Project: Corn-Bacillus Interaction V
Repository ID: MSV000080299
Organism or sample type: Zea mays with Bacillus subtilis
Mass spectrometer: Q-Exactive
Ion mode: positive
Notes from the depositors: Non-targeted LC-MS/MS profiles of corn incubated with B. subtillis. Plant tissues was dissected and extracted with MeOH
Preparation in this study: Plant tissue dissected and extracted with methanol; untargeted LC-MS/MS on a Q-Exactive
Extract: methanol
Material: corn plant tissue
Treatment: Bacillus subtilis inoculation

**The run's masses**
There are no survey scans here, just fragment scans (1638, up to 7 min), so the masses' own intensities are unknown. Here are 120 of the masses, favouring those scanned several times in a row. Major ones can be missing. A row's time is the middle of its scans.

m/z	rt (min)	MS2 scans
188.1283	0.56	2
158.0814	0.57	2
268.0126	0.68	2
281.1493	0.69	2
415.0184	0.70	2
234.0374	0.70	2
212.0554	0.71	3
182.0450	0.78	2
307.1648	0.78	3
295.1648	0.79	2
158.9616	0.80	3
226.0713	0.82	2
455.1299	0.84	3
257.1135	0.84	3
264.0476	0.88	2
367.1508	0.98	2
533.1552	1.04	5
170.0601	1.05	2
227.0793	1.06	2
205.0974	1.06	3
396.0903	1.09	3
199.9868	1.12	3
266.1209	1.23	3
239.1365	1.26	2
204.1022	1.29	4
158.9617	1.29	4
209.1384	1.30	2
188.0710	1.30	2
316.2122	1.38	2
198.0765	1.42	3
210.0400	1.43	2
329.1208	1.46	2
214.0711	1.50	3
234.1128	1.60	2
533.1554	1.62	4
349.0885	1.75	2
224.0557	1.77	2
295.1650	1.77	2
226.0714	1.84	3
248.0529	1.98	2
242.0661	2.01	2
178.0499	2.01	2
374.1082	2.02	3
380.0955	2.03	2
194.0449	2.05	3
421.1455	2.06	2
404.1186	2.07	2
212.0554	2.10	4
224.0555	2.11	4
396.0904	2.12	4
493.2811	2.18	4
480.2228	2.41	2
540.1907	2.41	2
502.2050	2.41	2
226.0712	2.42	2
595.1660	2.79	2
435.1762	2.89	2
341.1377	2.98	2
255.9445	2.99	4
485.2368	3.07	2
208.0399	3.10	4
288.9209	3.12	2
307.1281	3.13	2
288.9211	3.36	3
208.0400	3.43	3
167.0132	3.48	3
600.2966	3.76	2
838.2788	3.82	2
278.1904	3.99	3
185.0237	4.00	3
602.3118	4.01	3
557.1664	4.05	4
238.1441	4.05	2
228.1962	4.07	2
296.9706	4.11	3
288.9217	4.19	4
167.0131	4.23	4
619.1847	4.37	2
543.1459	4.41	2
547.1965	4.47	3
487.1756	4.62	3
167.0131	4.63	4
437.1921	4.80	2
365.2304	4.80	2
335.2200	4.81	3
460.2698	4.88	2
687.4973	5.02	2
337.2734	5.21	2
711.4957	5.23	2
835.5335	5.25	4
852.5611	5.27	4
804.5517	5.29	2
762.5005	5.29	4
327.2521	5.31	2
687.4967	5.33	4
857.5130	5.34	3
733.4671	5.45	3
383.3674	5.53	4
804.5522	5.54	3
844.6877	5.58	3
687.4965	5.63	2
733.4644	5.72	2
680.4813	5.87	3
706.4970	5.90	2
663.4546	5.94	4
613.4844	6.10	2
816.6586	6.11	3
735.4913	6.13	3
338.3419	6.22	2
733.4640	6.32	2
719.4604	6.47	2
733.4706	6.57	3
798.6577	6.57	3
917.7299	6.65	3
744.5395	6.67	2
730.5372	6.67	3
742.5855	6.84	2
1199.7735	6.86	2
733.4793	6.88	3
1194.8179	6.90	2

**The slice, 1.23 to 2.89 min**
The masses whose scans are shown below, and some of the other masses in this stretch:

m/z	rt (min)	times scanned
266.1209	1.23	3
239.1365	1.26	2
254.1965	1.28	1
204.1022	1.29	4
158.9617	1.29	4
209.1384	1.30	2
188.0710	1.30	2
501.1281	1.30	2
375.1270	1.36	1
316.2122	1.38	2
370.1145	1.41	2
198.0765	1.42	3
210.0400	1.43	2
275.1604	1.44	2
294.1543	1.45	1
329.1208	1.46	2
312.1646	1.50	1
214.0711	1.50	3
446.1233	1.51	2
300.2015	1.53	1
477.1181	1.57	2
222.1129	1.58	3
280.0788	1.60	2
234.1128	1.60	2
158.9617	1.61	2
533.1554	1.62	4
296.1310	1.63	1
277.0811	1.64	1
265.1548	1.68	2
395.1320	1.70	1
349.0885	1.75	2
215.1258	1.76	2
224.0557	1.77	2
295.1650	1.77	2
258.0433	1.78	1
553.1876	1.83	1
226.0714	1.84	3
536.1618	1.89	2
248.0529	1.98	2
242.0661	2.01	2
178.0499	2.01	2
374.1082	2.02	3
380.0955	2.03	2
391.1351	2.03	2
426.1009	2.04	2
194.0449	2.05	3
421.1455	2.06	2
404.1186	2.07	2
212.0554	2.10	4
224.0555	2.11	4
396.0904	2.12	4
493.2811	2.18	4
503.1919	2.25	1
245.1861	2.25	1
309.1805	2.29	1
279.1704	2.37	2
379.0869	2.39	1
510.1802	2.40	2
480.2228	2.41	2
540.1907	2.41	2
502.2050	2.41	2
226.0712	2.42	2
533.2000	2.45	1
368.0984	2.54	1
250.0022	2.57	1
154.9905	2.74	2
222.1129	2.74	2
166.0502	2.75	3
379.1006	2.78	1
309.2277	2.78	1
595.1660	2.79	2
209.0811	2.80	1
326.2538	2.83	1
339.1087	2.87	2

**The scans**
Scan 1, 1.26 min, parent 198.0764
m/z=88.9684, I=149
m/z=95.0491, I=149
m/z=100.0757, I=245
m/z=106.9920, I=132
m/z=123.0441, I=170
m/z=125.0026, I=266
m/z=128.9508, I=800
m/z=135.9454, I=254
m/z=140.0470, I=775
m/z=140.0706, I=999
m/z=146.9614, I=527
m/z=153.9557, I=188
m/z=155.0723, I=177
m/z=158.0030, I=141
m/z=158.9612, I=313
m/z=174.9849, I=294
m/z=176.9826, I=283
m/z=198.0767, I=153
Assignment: Ion formula C9H12NO4+; adduct and structure open. This scan alone may not settle the call. Some main peaks are unassigned, so the spectrum may be mixed.

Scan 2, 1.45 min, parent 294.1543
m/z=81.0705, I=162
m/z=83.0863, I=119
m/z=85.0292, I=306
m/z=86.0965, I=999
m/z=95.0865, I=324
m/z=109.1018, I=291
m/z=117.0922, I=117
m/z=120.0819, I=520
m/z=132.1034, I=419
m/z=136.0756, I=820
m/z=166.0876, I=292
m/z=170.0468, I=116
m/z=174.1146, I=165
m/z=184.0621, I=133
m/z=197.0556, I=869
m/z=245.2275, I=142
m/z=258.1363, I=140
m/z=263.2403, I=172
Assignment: Ion formula probably C12H24NO7+. This scan alone may not settle the call.

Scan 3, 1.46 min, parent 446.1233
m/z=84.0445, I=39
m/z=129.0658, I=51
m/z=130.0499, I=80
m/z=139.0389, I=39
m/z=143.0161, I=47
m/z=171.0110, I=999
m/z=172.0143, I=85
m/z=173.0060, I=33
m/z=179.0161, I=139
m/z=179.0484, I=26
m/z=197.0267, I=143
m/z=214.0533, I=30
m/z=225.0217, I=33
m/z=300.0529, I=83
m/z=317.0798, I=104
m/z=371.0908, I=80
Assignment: Likely formula C17H23N3O9S ([M+H]+, ion C17H24N3O9S+). Likely class: Carboxylic acids and derivatives.
Peak formulas, by exact mass:
371.0908 C15H19N2O7S+
317.0798 C12H17N2O6S+
300.0529 C12H14NO6S+
197.0267 C9H9O3S+
179.0161 C9H7O2S+
171.0110 C7H7O3S+
143.0161 C6H7O2S+
130.0499 C5H8NO3+
129.0658 C5H9N2O2+
Chance of each structure for C17H23N3O9S [M+H]+:
0.07 COc1cc(O)cc(SCC(NC(=O)CCC(N)C(=O)O)C(=O)NCC(=O)O)c1O
0.04 Cc1c(O)cc(O)c(O)c1SCC(NC(=O)CCC(N)C(=O)O)C(=O)NCC(=O)O (in silico)
0.04 Cc1cc(O)c(O)c(O)c1SCC(NC(=O)CCC(N)C(=O)O)C(=O)NCC(=O)O (in silico)
0.03 Cc1c(SCC(NC(=O)CCC(N)C(=O)O)C(=O)NCC(=O)O)cc(O)c(O)c1O (in silico)
0.82 none of these

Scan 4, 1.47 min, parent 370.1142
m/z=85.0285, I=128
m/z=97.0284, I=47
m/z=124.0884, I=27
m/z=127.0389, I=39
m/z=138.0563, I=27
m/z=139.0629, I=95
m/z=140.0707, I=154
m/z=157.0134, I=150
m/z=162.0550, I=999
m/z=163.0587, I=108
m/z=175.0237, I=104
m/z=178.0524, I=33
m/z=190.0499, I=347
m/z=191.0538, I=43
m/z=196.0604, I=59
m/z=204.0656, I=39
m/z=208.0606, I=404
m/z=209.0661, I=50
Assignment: Likely formula C16H19NO9 ([M+H]+, ion C16H20NO9+).
Peak formulas, by exact mass:
208.0606 C10H10NO4+
196.0604 C9H10NO4+
190.0499 C10H8NO3+
175.0237 C6H7O6+
162.0550 C9H8NO2+
157.0134 C6H5O5+
140.0707 C7H10NO2+
97.0284 C5H5O2+
85.0285 C4H5O2+
Chance of each structure for C16H19NO9 [M+H]+:
0.14 7-hydroxy-2-oxindole-3-acetic acid beta-glucoside, O=C(O)CC1C(=O)Nc2c(OC3OC(CO)C(O)C(O)C3O)cccc21
0.86 none of these

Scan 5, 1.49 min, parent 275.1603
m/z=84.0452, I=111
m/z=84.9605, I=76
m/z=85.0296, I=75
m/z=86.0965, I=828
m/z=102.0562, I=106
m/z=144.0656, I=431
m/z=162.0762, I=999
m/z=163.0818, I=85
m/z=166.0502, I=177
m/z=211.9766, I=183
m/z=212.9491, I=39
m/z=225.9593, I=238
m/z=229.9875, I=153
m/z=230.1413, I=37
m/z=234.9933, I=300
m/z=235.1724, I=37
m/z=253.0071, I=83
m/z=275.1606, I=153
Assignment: Likely formula C12H22N2O5 ([M+H]+, ion C12H23N2O5+). Likely class: Carboxylic acids and derivatives.
Peak formulas, by exact mass:
275.1606 C12H23N2O5+ (precursor)
162.0762 C6H12NO4+
144.0656 C6H10NO3+
86.0965 C5H12N+
84.0452 C4H6NO+
Chance of each structure for C12H22N2O5 [M+H]+:
0.09 COC(=O)C(CCC(=O)O)NC(=O)C(N)CC(C)C (in silico)
0.03 CCC(C)C(N)C(=O)NC(CCC(=O)O)C(=O)OC (in silico)
0.88 none of these

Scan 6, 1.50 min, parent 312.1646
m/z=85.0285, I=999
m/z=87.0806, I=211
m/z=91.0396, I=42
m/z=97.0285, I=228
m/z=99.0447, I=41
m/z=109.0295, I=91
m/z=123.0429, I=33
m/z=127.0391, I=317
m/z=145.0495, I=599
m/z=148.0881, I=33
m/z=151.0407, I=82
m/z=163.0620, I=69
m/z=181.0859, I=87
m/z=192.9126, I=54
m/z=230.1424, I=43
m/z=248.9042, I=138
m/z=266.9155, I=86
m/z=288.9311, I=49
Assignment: Likely formula C12H22O8 ([M+NH4]+, ion C12H26NO8+).
Peak formulas, by exact mass:
181.0859 C10H13O3+
145.0495 C6H9O4+
127.0391 C6H7O3+
99.0447 C5H7O2+
97.0285 C5H5O2+
91.0396 C3H7O3+
87.0806 C5H11O+
85.0285 C4H5O2+

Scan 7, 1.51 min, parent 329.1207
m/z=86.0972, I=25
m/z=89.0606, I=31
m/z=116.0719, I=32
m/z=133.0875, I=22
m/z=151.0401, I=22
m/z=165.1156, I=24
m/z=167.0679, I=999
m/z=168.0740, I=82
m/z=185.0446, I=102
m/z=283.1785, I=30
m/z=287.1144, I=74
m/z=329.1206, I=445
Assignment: Likely formula C13H22O8 ([M+Na]+, ion C13H22NaO8+).
Peak formulas, by exact mass:
329.1206 C13H22NaO8+ (precursor)
185.0446 C8H9O5+
167.0679 C7H12NaO3+

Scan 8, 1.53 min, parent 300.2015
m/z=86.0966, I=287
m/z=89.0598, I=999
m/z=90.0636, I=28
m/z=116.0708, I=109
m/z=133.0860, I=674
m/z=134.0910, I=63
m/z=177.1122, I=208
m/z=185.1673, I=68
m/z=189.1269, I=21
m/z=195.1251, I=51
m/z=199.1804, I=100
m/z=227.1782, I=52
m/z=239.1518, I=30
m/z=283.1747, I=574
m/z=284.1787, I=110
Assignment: Ion formula C12H30NO7+; adduct and structure open. Likely class: Organooxygen compounds.
Peak formulas, by exact mass:
283.1747 C12H27O7+
133.0860 C6H13O3+
89.0598 C4H9O2+

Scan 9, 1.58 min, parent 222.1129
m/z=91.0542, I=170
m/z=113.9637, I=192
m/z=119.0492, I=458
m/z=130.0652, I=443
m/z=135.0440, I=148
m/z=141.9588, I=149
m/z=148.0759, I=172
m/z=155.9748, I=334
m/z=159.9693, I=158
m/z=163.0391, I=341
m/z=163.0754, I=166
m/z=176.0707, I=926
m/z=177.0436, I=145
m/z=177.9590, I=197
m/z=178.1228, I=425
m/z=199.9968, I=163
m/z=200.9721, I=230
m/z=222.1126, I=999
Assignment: Ion formula C12H16NO3+; adduct and structure open.
Peak formulas, by exact mass:
222.1126 C12H16NO3+ (precursor)
178.1228 C11H16NO+
176.0707 C10H10NO2+
163.0754 C10H11O2+
163.0391 C9H7O3+
148.0759 C9H10NO+
135.0440 C8H7O2+
130.0652 C9H8N+
119.0492 C8H7O+
91.0542 C7H7+

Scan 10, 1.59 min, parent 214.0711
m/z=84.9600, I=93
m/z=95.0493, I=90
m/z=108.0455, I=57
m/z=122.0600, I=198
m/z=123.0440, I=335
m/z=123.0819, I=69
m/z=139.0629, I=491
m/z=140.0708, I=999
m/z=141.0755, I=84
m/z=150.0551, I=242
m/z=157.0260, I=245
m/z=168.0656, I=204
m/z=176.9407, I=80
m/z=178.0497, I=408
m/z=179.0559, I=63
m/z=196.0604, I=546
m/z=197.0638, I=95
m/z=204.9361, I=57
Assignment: Likely formula C9H11NO5 ([M+H]+, ion C9H12NO5+).
Peak formulas, by exact mass:
196.0604 C9H10NO4+
178.0497 C9H8NO3+
168.0656 C8H10NO3+
150.0551 C8H8NO2+
140.0708 C7H10NO2+
139.0629 C7H9NO2+•
123.0440 C7H7O2+
122.0600 C7H8NO+
95.0493 C6H7O+

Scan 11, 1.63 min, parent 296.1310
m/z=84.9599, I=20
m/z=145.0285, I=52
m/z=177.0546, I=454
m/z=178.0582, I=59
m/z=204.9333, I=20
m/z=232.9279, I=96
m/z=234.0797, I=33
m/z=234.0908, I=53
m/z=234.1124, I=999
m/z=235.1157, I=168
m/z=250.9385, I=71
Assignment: Likely formula C15H22NO3S ([M]+, ion C15H22NO3S+).
Peak formulas, by exact mass:
234.1124 C13H16NO3+
177.0546 C10H9O3+
145.0285 C9H5O2+
Chance of each structure for C15H22NO3S [M]+:
0.23 COc1cc(C=CC(=O)NCCC[S+](C)C)ccc1O (in silico)
0.77 none of these

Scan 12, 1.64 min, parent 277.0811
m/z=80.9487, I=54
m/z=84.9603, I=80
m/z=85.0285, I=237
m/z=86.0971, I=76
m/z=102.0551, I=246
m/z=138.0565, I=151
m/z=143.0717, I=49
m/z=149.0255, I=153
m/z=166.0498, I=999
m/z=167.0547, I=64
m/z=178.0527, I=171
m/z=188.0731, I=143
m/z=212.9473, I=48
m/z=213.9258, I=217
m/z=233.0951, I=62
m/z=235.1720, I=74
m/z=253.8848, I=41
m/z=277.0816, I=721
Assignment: Fragments with one fitting formula: 102.0551 C4H8NO2+, 86.0971 C5H12N+, 85.0285 C4H5O2+. Formula candidates: C13H13N2O5+ 0.13.

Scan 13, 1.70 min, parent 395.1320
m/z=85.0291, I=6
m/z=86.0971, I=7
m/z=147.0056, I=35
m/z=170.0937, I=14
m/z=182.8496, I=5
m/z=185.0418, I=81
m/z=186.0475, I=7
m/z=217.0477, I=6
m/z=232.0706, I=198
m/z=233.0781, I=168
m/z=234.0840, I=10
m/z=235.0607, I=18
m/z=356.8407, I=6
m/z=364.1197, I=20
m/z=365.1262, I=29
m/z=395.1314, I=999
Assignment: Syringin, C17H24O9, [M+Na]+, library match (level 2). SMILES COc1cc(C=CCO)cc(OC)c1OC1OC(CO)C(O)C(O)C1O Stereochemistry is not determined. (Organic oxygen compounds / Organooxygen compounds).
Peak formulas, by exact mass:
395.1314 C17H24NaO9+ (precursor)
233.0781 C11H14NaO4+
232.0706 C11H13NaO4+•
217.0477 C10H10NaO4+
185.0418 C6H10NaO5+

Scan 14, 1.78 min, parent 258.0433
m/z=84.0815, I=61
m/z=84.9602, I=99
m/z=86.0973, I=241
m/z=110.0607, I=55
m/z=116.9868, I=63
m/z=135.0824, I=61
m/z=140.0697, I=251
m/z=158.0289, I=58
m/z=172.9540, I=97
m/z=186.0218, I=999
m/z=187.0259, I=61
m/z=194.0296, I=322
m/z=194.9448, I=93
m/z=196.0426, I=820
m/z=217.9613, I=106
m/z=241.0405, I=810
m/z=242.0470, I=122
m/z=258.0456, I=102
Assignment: Fragments with one fitting formula: 110.0607 C6H8NO+, 84.0815 C5H10N+. Formula candidates: C10H12NO5S+ 0.46.

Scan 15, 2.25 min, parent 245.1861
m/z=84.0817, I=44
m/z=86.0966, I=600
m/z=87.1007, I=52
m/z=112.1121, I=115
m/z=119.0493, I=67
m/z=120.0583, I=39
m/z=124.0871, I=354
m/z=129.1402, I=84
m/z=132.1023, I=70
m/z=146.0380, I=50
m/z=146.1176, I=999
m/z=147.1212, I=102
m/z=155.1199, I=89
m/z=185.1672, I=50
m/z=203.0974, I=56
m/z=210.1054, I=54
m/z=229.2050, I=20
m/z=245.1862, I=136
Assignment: Likely formula C12H24N2O3 ([M+H]+, ion C12H25N2O3+). Likely class: Carboxylic acids and derivatives. This scan alone may not settle the call.
Peak formulas, by exact mass:
245.1862 C12H25N2O3+ (precursor)
146.1176 C7H16NO2+
132.1023 C6H14NO2+
119.0493 C8H7O+
112.1121 C7H14N+
86.0966 C5H12N+
84.0817 C5H10N+

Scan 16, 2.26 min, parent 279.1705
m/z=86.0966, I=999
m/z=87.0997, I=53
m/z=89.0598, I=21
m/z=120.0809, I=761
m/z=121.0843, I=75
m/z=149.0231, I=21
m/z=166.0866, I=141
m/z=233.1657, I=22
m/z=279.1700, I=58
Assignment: Tentative: H-Leu-Phe-OH (C15H22N2O3, [M+H]+), C(Cc1ccccc1)(NC(=O)C(N)CC(C)C)C(=O)O, or a close isomer. Belongs to Organic acids and derivatives / Carboxylic acids and derivatives.
Peak formulas, by exact mass:
279.1700 C15H23N2O3+ (precursor)
166.0866 C9H12NO2+
149.0231 C8H5O3+
120.0809 C8H10N+
86.0966 C5H12N+

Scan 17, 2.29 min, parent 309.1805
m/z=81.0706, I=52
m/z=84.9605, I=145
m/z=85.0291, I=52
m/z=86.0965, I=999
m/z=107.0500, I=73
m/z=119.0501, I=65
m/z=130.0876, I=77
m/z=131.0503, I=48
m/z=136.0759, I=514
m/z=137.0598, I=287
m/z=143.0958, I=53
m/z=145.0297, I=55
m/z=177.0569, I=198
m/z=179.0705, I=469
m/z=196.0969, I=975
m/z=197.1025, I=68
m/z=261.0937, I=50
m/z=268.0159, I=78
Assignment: Likely formula C16H24N2O4 ([M+H]+, ion C16H25N2O4+). Likely class: Carboxylic acids and derivatives.
Peak formulas, by exact mass:
196.0969 C10H14NO3+
179.0705 C10H11O3+
177.0569 C13H7N+•
137.0598 C8H9O2+
136.0759 C8H10NO+
119.0501 C8H7O+
107.0500 C7H7O+
86.0965 C5H12N+
85.0291 C4H5O2+
81.0706 C6H9+

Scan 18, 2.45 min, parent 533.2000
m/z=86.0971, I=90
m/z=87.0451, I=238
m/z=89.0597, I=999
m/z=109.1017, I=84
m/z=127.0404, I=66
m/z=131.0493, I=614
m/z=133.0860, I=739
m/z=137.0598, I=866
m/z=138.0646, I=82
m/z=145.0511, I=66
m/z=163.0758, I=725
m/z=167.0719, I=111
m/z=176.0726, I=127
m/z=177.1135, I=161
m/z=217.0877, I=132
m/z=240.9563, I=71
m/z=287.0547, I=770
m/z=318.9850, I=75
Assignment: Fragments with one fitting formula: 133.0860 C6H13O3+, 109.1017 C8H13+, 89.0597 C4H9O2+, 86.0971 C5H12N+. Possible markers: 133.0860 (polyethylene glycol unit), 89.0597 (polyethylene glycol unit).

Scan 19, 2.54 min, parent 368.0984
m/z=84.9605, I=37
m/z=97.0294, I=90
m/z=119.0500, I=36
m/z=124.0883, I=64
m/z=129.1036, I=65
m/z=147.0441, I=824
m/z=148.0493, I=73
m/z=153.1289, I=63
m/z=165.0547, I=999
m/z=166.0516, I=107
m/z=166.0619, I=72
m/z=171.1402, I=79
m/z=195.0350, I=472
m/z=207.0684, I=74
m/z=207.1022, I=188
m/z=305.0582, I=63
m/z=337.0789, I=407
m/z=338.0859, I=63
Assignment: Ion formula C16H18NO9+; adduct and structure open.
Peak formulas, by exact mass:
338.0859 C15H16NO8+
337.0789 C15H15NO8+•
207.1022 C12H15O3+
165.0547 C9H9O3+
147.0441 C9H7O2+
97.0294 C5H5O2+

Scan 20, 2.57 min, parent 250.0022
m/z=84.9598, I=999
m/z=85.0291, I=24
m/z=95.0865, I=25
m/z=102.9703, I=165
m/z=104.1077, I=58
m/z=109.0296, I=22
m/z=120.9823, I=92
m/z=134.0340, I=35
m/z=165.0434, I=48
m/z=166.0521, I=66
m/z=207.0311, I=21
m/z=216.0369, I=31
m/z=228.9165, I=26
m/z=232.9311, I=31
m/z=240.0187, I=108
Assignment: Reads as inorganic or metal-containing ion.

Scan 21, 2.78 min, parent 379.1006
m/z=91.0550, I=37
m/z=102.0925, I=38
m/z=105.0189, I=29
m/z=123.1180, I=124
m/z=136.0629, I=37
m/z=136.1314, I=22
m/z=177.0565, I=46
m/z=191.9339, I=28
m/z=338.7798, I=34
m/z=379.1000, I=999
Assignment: Ion formula probably C16H20NaO9+. This ion alone may not settle the call.

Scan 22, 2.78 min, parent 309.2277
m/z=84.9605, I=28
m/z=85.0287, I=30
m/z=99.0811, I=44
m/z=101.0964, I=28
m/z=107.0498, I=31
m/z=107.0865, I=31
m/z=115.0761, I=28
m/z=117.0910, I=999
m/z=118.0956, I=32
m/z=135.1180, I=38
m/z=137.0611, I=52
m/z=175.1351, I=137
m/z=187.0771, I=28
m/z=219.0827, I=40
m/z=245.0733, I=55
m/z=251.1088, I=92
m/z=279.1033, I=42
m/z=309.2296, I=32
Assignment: Likely formula C15H32O6 ([M+H]+, ion C15H33O6+). Likely class: Organooxygen compounds. This scan alone may not settle the call.
Peak formulas, by exact mass:
309.2296 C15H33O6+ (precursor)
117.0910 C6H13O2+
99.0811 C6H11O+
Chance of each structure for C15H32O6 [M+H]+:
0.15 PPG (5), CC(O)COC(C)COC(C)COC(C)COC(C)CO
0.13 OCCCOCCCOCCCOCCCOCCCO
0.05 CC(O)COCC(C)OC(C)COCC(C)OC(C)CO
0.67 none of these

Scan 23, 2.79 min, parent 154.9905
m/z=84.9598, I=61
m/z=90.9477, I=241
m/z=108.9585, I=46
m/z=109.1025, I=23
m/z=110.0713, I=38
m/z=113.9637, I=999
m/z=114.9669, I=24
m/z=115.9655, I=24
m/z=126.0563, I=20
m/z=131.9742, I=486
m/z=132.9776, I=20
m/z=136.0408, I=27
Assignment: Reads as inorganic or metal-containing ion.

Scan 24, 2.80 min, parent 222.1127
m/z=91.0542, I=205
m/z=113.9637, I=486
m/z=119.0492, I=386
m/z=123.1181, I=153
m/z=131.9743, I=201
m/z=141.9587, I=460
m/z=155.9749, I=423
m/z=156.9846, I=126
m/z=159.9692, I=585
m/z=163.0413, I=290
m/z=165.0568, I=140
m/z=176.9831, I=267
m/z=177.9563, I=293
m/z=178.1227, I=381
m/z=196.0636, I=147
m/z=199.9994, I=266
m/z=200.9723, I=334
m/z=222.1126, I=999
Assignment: Ion formula C12H16NO3+; adduct and structure open. This scan alone may not settle the call. Some main peaks are unassigned, so the spectrum may be mixed.

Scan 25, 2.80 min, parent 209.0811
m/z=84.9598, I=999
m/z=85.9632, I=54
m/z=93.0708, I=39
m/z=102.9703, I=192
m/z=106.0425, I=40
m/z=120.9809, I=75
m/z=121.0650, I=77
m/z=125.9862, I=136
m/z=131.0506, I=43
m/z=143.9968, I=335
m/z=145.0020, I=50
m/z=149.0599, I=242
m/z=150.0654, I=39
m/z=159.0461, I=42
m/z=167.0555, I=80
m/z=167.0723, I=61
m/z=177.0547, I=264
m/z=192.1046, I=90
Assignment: Ion formula C11H13O4+; adduct and structure open. This scan alone may not settle the call. Some main peaks are unassigned, so the spectrum may be mixed.

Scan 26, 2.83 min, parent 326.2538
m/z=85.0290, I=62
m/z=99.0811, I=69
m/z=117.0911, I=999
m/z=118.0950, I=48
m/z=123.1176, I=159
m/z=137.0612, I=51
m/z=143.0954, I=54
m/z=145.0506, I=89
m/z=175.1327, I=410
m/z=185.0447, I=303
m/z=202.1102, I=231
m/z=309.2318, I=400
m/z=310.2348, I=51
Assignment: Comes out with scan 22, and the two masses fit one molecule, C15H32O6, as [M+H]+ there and [M+NH4]+ here. The ion is then C15H36NO6+.
Peak formulas, by exact mass:
175.1327 C9H19O3+
145.0506 C6H9O4+
123.1176 C9H15+
117.0911 C6H13O2+
99.0811 C6H11O+
85.0290 C4H5O2+
Chance of each structure for C15H32O6 [M+NH4]+:
0.09 OCCCOCCCOCCCOCCCOCCCO
0.06 PPG (5), CC(O)COC(C)COC(C)COC(C)COC(C)CO
0.85 none of these

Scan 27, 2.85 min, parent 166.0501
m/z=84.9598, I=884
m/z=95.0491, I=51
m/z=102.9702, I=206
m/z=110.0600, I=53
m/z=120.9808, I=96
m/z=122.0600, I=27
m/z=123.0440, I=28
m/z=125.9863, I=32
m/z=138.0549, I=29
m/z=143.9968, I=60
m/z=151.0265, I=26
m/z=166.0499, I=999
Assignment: Likely calcium adduct ion: CaC2H12N3O3+.

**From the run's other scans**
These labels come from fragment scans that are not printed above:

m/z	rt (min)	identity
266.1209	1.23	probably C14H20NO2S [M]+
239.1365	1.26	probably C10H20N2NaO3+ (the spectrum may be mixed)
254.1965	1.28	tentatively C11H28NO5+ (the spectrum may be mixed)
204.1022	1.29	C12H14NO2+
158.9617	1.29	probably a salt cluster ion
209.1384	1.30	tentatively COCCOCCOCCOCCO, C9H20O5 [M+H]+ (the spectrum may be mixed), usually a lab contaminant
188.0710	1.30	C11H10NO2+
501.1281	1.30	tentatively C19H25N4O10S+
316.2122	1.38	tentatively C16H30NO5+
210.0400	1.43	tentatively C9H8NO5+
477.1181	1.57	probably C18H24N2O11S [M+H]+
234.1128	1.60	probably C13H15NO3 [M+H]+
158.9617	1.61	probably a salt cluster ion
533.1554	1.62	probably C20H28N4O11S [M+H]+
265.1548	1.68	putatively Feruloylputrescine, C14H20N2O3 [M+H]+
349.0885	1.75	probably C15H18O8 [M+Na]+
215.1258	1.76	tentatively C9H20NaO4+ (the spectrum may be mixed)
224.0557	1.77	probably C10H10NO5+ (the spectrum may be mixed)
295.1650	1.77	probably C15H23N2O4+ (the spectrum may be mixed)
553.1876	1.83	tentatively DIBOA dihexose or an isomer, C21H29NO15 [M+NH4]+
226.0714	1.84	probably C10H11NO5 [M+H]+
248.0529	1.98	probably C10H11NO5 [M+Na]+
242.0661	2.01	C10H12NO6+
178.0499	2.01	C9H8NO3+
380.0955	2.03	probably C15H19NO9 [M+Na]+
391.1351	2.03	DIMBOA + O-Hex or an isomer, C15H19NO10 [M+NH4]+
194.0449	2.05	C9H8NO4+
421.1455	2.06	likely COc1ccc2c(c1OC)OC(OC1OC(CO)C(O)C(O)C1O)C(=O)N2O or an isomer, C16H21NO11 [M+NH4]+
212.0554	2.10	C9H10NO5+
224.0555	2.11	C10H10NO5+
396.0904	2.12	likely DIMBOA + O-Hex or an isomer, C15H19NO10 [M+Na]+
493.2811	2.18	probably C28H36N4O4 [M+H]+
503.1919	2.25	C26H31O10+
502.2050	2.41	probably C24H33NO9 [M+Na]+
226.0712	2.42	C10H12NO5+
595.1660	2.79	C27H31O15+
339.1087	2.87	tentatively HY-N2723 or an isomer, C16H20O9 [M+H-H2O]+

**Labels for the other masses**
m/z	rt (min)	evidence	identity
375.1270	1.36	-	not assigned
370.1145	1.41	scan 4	probably C16H19NO9 [M+H]+
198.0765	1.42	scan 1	probably C9H12NO4+ (the spectrum may be mixed)
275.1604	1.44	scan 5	probably C12H22N2O5 [M+H]+
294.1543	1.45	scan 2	tentatively C12H24NO7+
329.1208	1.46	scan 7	probably C13H22O8 [M+Na]+
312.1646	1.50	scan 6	probably C12H22O8 [M+NH4]+
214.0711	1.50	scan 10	probably C9H11NO5 [M+H]+
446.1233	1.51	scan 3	probably C17H23N3O9S [M+H]+
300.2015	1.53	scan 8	C12H30NO7+
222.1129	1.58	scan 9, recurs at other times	C12H16NO3+ (perhaps background, or a peak's tail)
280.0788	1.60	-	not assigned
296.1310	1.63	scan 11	probably C15H22NO3S [M]+
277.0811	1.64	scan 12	not assigned
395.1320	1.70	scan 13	putatively Syringin or an isomer, C17H24O9 [M+Na]+
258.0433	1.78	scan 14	not assigned
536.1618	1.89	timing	probably [M+H]+ of the molecule that gives 553.1876 (tentatively DIBOA dihexose or an isomer)
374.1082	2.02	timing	probably [M+H]+ of the molecule that gives 391.1351 (DIMBOA + O-Hex or an isomer)
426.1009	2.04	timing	probably [M+Na]+ of the molecule that gives 421.1455 (C16H21NO11)
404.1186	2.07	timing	probably [M+H]+ of the molecule that gives 421.1455 (C16H21NO11)
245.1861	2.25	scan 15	probably C12H24N2O3 [M+H]+
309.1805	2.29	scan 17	probably C16H24N2O4 [M+H]+
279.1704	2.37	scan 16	tentatively H-Leu-Phe-OH or an isomer, C15H22N2O3 [M+H]+
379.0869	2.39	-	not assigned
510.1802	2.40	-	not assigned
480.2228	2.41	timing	probably [M+H]+ of the molecule that gives 502.2050 (C24H33NO9)
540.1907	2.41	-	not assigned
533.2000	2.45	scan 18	not assigned
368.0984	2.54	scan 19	C16H18NO9+
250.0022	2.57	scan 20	probably an inorganic or metal-containing ion
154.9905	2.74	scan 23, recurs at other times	probably an inorganic or metal-containing ion (perhaps background, or a peak's tail)
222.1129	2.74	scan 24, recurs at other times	probably C12H16NO3+ (the spectrum may be mixed) (perhaps background, or a peak's tail)
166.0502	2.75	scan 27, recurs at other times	probably a calcium adduct ion (perhaps background, or a peak's tail)
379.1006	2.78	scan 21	tentatively C16H20NaO9+
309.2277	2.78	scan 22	probably C15H32O6 [M+H]+
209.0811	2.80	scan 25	probably C11H13O4+ (the spectrum may be mixed)
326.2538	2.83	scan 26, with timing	probably [M+NH4]+ of the molecule that gives 309.2277 (C15H32O6)

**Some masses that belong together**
- At 1.83 min, 2 masses probably come from one molecule, tentatively DIBOA dihexose or an isomer (C21H29NO15): 553.1876 [M+NH4]+ and 536.1618 [M+H]+.
- At 2.03 min, 2 masses probably come from one molecule, DIMBOA + O-Hex or an isomer (C15H19NO10): 391.1351 [M+NH4]+ and 374.1082 [M+H]+.
- At 2.06 min, 3 masses probably come from one molecule, likely COc1ccc2c(c1OC)OC(OC1OC(CO)C(O)C(O)C1O)C(=O)N2O or an isomer (C16H21NO11): 421.1455 [M+NH4]+, 404.1186 [M+H]+ and 426.1009 [M+Na]+.
- At 2.41 min, 2 masses probably come from one molecule, C24H33NO9: 502.2050 [M+Na]+ and 480.2228 [M+H]+.
- At 2.78 min, 2 masses probably come from one molecule, C15H32O6: 309.2277 [M+H]+ and 326.2538 [M+NH4]+.